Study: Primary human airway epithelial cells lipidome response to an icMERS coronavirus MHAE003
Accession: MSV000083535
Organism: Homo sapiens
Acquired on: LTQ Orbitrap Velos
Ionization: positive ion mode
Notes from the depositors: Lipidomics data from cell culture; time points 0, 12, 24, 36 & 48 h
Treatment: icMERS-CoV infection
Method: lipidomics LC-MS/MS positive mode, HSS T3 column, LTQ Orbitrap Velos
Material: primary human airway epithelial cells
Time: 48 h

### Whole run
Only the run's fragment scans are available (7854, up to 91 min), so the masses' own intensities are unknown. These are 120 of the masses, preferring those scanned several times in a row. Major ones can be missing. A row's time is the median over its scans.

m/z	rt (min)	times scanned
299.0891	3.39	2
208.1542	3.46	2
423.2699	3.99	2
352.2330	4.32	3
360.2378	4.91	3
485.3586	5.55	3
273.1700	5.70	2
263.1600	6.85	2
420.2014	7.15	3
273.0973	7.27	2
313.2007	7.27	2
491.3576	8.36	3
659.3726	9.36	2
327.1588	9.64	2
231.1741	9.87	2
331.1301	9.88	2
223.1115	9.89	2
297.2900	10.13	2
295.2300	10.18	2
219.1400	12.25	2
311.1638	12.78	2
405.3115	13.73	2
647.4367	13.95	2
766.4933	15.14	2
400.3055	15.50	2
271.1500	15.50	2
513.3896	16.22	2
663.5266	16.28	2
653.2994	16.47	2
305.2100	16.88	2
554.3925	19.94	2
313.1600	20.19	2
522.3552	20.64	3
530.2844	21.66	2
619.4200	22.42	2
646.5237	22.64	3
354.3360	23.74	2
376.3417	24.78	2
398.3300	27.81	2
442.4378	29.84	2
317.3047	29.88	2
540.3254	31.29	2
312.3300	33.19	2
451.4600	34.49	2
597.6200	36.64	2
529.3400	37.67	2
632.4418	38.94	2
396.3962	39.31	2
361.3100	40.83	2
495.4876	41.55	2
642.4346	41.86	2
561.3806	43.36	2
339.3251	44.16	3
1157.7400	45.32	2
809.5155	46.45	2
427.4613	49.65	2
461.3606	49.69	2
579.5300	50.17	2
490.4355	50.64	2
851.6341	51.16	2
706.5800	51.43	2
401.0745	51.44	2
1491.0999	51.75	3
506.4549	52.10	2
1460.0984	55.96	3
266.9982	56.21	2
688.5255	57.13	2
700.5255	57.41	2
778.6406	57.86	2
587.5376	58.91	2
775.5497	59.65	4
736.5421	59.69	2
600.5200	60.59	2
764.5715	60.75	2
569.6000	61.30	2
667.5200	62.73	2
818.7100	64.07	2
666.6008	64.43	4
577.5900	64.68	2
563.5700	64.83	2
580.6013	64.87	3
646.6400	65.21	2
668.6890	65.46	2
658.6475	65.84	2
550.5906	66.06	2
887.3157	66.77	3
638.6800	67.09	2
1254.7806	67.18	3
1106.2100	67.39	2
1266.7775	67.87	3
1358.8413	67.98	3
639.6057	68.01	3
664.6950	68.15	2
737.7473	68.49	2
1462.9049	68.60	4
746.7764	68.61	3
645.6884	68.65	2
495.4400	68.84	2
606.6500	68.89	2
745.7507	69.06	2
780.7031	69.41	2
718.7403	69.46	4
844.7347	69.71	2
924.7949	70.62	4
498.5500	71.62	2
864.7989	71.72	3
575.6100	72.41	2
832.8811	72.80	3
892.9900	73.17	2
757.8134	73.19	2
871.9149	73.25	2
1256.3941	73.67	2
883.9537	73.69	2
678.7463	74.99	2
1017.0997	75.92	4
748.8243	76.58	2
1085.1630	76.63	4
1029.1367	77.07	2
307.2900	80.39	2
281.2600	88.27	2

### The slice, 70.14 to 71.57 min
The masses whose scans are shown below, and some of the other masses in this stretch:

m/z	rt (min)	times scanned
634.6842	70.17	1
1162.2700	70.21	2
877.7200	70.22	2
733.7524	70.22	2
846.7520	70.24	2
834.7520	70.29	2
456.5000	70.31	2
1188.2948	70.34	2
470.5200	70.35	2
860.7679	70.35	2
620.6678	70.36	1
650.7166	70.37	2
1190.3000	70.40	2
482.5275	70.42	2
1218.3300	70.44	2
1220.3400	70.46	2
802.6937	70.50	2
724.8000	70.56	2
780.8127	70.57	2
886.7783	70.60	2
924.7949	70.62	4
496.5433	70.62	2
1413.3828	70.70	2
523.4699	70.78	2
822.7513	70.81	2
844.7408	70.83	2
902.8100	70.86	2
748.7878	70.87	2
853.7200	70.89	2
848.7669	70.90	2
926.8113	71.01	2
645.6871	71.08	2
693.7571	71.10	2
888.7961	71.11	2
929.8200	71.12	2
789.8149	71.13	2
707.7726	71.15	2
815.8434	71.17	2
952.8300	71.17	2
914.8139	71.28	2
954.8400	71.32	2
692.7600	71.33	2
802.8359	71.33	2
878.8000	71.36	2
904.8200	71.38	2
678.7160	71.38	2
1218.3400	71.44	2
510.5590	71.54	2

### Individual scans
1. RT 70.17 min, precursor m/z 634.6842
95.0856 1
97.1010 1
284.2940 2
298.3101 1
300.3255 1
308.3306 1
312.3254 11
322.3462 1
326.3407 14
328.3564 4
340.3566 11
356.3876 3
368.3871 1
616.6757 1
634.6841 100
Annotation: C43H88NO+ fits the precursor's mass; [M+H]+ of C43H87NO. Structure not assigned.
Fragment ions:
634.6841 C43H88NO+ (precursor)
616.6757 C43H86N+ (H2O lost)
368.3871 C24H50NO+
356.3876 C23H50NO+
340.3566 C22H46NO+
328.3564 C21H46NO+
326.3407 C21H44NO+
322.3462 C22H44N+
312.3254 C20H42NO+
308.3306 C21H42N+
300.3255 C19H42NO+
298.3101 C19H40NO+
284.2940 C18H38NO+
97.1010 C7H13+
95.0856 C7H11+

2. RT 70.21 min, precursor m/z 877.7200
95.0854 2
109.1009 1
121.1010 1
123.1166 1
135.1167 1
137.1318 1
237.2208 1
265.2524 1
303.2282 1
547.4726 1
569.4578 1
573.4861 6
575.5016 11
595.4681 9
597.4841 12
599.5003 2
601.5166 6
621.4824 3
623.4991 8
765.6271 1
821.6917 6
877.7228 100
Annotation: Likely formula C55H98O6 ([M+Na]+, ion C55H98NaO6+). Likely class: Glycerolipids.
Fragment ions:
877.7228 C55H98NaO6+ (precursor)
621.4824 C39H66NaO4+
569.4578 C37H61O4+
547.4726 C35H63O4+
303.2282 C18H32NaO2+
265.2524 C18H33O+
237.2208 C16H29O+
137.1318 C10H17+
135.1167 C10H15+
123.1166 C9H15+
121.1010 C9H13+
109.1009 C8H13+
95.0854 C7H11+

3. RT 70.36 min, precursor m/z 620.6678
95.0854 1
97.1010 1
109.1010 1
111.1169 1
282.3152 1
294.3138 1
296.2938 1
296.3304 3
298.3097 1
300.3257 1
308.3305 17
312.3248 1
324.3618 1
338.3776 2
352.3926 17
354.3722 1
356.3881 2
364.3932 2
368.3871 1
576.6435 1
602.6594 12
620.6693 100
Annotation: Likely formula C42H85NO ([M+H]+, ion C42H86NO+).
Fragment ions:
620.6693 C42H86NO+ (precursor)
602.6594 C42H84N+ (H2O lost)
576.6435 C40H82N+ (C2H4O lost)
364.3932 C25H50N+
356.3881 C23H50NO+
354.3722 C23H48NO+
352.3926 C24H50N+
338.3776 C23H48N+
324.3618 C22H46N+
312.3248 C20H42NO+
308.3305 C21H42N+
300.3257 C19H42NO+
296.3304 C20H42N+
296.2938 C19H38NO+
294.3138 C20H40N+
97.1010 C7H13+
95.0854 C7H11+

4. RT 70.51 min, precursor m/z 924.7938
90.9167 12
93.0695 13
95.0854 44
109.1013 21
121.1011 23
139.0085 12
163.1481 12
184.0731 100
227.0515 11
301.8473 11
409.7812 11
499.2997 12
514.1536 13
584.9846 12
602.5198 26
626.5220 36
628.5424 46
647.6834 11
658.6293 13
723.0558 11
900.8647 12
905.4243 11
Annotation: Small ions: 163.1481 C12H19+, 121.1011 C9H13+, 109.1013 C8H13+, 95.0854 C7H11+, 93.0695 C7H9+. No confident formula. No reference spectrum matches.

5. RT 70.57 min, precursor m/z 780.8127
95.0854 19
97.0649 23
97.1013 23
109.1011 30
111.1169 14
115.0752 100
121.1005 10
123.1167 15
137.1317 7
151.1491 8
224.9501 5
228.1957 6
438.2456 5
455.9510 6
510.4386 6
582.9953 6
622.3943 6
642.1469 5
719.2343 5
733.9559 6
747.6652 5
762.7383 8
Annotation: Small ions: 137.1317 C10H17+, 123.1167 C9H15+, 121.1005 C9H13+, 111.1169 C8H15+, 109.1011 C8H13+, 97.1013 C7H13+, 97.0649 C6H9O+, 95.0854 C7H11+. No confident formula. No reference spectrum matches.

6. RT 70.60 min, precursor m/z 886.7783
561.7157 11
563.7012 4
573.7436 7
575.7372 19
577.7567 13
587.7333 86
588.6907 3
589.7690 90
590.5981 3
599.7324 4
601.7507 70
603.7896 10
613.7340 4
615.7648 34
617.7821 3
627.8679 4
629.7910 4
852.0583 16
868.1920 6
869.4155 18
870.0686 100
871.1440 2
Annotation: Composition C56H104NO6+; not identified further. This scan alone may not settle the call.

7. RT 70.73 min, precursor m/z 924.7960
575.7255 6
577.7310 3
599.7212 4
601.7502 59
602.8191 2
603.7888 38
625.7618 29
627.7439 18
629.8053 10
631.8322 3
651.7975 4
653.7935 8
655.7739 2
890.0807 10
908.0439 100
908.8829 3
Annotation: Ion formula probably C59H106NO6+. This scan alone may not settle the call. Some main peaks are unassigned, so the spectrum may be mixed.

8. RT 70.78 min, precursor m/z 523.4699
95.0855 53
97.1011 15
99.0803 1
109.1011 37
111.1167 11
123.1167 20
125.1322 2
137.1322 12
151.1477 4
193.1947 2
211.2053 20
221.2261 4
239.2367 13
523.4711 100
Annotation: Ion formula probably C33H63O4+.
Fragment ions:
523.4711 C33H63O4+ (precursor)
239.2367 C16H31O+
221.2261 C16H29+
211.2053 C14H27O+
193.1947 C14H25+
151.1477 C11H19+
137.1322 C10H17+
123.1167 C9H15+
111.1167 C8H15+
109.1011 C8H13+
97.1011 C7H13+
95.0855 C7H11+

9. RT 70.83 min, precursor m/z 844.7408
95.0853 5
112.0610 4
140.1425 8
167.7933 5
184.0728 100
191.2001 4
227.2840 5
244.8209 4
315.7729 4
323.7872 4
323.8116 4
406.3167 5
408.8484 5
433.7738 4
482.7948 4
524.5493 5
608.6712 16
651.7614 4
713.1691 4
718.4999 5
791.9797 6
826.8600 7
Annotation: Small ions: 140.1425 C9H18N+, 95.0853 C7H11+. No confident formula. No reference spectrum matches.

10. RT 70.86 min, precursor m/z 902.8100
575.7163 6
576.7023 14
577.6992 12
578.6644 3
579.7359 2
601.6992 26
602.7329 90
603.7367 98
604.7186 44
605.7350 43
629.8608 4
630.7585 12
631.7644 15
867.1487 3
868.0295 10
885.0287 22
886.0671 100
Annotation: Ion formula probably C57H108NO6+. This scan alone may not settle the call.

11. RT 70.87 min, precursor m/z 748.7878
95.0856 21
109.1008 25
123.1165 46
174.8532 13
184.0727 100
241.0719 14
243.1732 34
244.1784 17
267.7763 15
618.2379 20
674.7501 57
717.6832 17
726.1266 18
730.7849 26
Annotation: Small ions: 123.1165 C9H15+, 109.1008 C8H13+, 95.0856 C7H11+. No confident formula. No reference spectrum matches.

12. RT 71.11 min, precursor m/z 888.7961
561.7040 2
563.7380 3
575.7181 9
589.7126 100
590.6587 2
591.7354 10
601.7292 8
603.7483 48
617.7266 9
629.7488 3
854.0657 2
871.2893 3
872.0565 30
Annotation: Ion formula probably C56H106NO6+. This scan alone may not settle the call.

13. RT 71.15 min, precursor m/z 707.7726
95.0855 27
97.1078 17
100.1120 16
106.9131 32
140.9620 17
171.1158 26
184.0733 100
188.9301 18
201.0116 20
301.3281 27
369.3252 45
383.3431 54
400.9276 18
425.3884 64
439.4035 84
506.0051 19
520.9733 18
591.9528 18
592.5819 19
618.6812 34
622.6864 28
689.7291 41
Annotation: Small ions: 100.1120 C6H14N+, 95.0855 C7H11+. No confident formula. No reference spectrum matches.

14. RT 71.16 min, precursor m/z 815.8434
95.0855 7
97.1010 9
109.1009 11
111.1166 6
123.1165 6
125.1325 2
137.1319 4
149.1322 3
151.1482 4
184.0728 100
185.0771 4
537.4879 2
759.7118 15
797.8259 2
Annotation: Small ions: 123.1165 C9H15+, 111.1166 C8H15+, 109.1009 C8H13+, 97.1010 C7H13+, 95.0855 C7H11+. No confident formula. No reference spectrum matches.

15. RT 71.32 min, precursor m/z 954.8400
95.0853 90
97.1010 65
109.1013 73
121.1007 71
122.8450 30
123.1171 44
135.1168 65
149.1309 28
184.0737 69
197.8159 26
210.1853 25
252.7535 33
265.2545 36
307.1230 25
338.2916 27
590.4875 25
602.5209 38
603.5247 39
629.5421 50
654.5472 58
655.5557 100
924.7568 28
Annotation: Small ions: 135.1168 C10H15+, 123.1171 C9H15+, 121.1007 C9H13+, 109.1013 C8H13+, 97.1010 C7H13+, 95.0853 C7H11+. No confident formula. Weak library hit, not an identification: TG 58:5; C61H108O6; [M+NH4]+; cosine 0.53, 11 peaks.

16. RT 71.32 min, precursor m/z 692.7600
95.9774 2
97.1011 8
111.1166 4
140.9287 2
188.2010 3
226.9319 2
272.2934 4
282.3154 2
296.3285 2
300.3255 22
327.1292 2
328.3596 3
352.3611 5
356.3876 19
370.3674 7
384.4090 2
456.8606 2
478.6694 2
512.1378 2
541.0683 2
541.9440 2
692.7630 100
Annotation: Reads as inorganic or metal-containing ion. This scan alone may not settle the call.

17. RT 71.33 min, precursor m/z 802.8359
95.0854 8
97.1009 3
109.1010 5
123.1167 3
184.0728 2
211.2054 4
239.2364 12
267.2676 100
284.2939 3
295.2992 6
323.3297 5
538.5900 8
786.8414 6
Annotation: Ion formula probably C54H108NO2+.
Fragment ions:
538.5900 C36H76NO+
323.3297 C22H43O+
295.2992 C20H39O+
267.2676 C18H35O+
239.2364 C16H31O+
109.1010 C8H13+
95.0854 C7H11+

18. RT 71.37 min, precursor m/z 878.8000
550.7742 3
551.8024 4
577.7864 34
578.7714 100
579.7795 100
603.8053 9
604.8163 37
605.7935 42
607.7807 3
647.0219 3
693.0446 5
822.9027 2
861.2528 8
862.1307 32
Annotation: Ion formula probably C55H106NO6+. The selected precursor is its M+2 isotope peak.

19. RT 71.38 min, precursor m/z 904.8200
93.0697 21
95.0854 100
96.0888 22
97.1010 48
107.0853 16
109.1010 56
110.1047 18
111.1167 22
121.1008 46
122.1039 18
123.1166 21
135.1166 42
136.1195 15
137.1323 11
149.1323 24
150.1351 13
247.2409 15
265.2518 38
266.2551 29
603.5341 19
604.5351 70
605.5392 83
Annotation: Ion formula probably C57H108NO6+. The selected precursor is its M+2 isotope peak.

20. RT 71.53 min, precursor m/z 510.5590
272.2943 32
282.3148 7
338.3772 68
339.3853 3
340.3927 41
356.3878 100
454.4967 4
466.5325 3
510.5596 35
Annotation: Likely formula C34H72NO ([M]+, ion C34H72NO+).
Ranked candidates for C34H72NO [M]+:
CCCCCCCCCCCCCCCCC[N+](CCO)(CCCC)CCCCCCCCCCC (in silico): 0.14
not listed: 0.86
Fragment ions:
510.5596 C34H72NO+ (precursor)
356.3878 C23H50NO+
340.3927 C23H50N+
338.3772 C23H48N+
282.3148 C19H40N+
272.2943 C17H38NO+

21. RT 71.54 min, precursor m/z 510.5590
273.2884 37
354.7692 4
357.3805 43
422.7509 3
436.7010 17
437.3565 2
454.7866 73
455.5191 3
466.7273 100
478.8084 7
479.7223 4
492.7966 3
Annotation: Composition C34H72NO+; not identified further. This scan alone may not settle the call.

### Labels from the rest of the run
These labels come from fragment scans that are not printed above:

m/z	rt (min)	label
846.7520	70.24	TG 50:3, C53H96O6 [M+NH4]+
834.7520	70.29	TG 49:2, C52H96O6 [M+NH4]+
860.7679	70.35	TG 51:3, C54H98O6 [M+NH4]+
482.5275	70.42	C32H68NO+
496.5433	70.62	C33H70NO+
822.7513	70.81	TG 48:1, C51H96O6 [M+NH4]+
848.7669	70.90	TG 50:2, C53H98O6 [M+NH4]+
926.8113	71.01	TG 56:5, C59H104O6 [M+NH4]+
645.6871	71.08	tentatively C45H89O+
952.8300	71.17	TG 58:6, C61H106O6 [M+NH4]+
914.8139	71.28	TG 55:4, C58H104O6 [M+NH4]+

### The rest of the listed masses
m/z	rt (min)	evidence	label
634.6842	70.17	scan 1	probably C43H87NO [M+H]+
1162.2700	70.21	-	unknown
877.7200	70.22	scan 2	probably C55H98O6 [M+Na]+
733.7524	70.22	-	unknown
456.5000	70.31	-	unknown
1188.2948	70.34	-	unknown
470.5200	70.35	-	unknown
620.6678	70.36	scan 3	probably C42H85NO [M+H]+
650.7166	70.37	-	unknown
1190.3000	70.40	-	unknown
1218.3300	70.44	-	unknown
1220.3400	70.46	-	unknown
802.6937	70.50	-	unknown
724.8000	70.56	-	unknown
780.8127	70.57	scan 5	unknown
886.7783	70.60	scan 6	probably C56H104NO6+
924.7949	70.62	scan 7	tentatively C59H106NO6+ (the spectrum may be mixed)
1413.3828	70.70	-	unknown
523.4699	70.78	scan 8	tentatively C33H63O4+
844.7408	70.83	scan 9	unknown
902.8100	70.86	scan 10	tentatively C57H108NO6+
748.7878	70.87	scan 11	unknown
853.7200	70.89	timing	probably [M+Na]+ of the molecule that gives 848.7669 (TG 50:2)
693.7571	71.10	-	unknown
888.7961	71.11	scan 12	tentatively C56H106NO6+
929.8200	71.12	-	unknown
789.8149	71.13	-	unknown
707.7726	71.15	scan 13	unknown
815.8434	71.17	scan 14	unknown
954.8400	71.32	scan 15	unknown
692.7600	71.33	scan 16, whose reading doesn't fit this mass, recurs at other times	unknown (perhaps background, or a peak's tail)
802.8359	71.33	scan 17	tentatively C54H108NO2+
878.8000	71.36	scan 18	perhaps an isotope peak of C55H106NO6+
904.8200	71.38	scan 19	perhaps an isotope peak of C57H108NO6+
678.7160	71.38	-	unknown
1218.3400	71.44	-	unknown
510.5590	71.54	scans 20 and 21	probably C34H72NO [M]+

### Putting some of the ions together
- At 70.90 min, 2 masses probably come from one molecule, TG 50:2 (C53H98O6): 848.7669 [M+NH4]+ and 853.7200 [M+Na]+.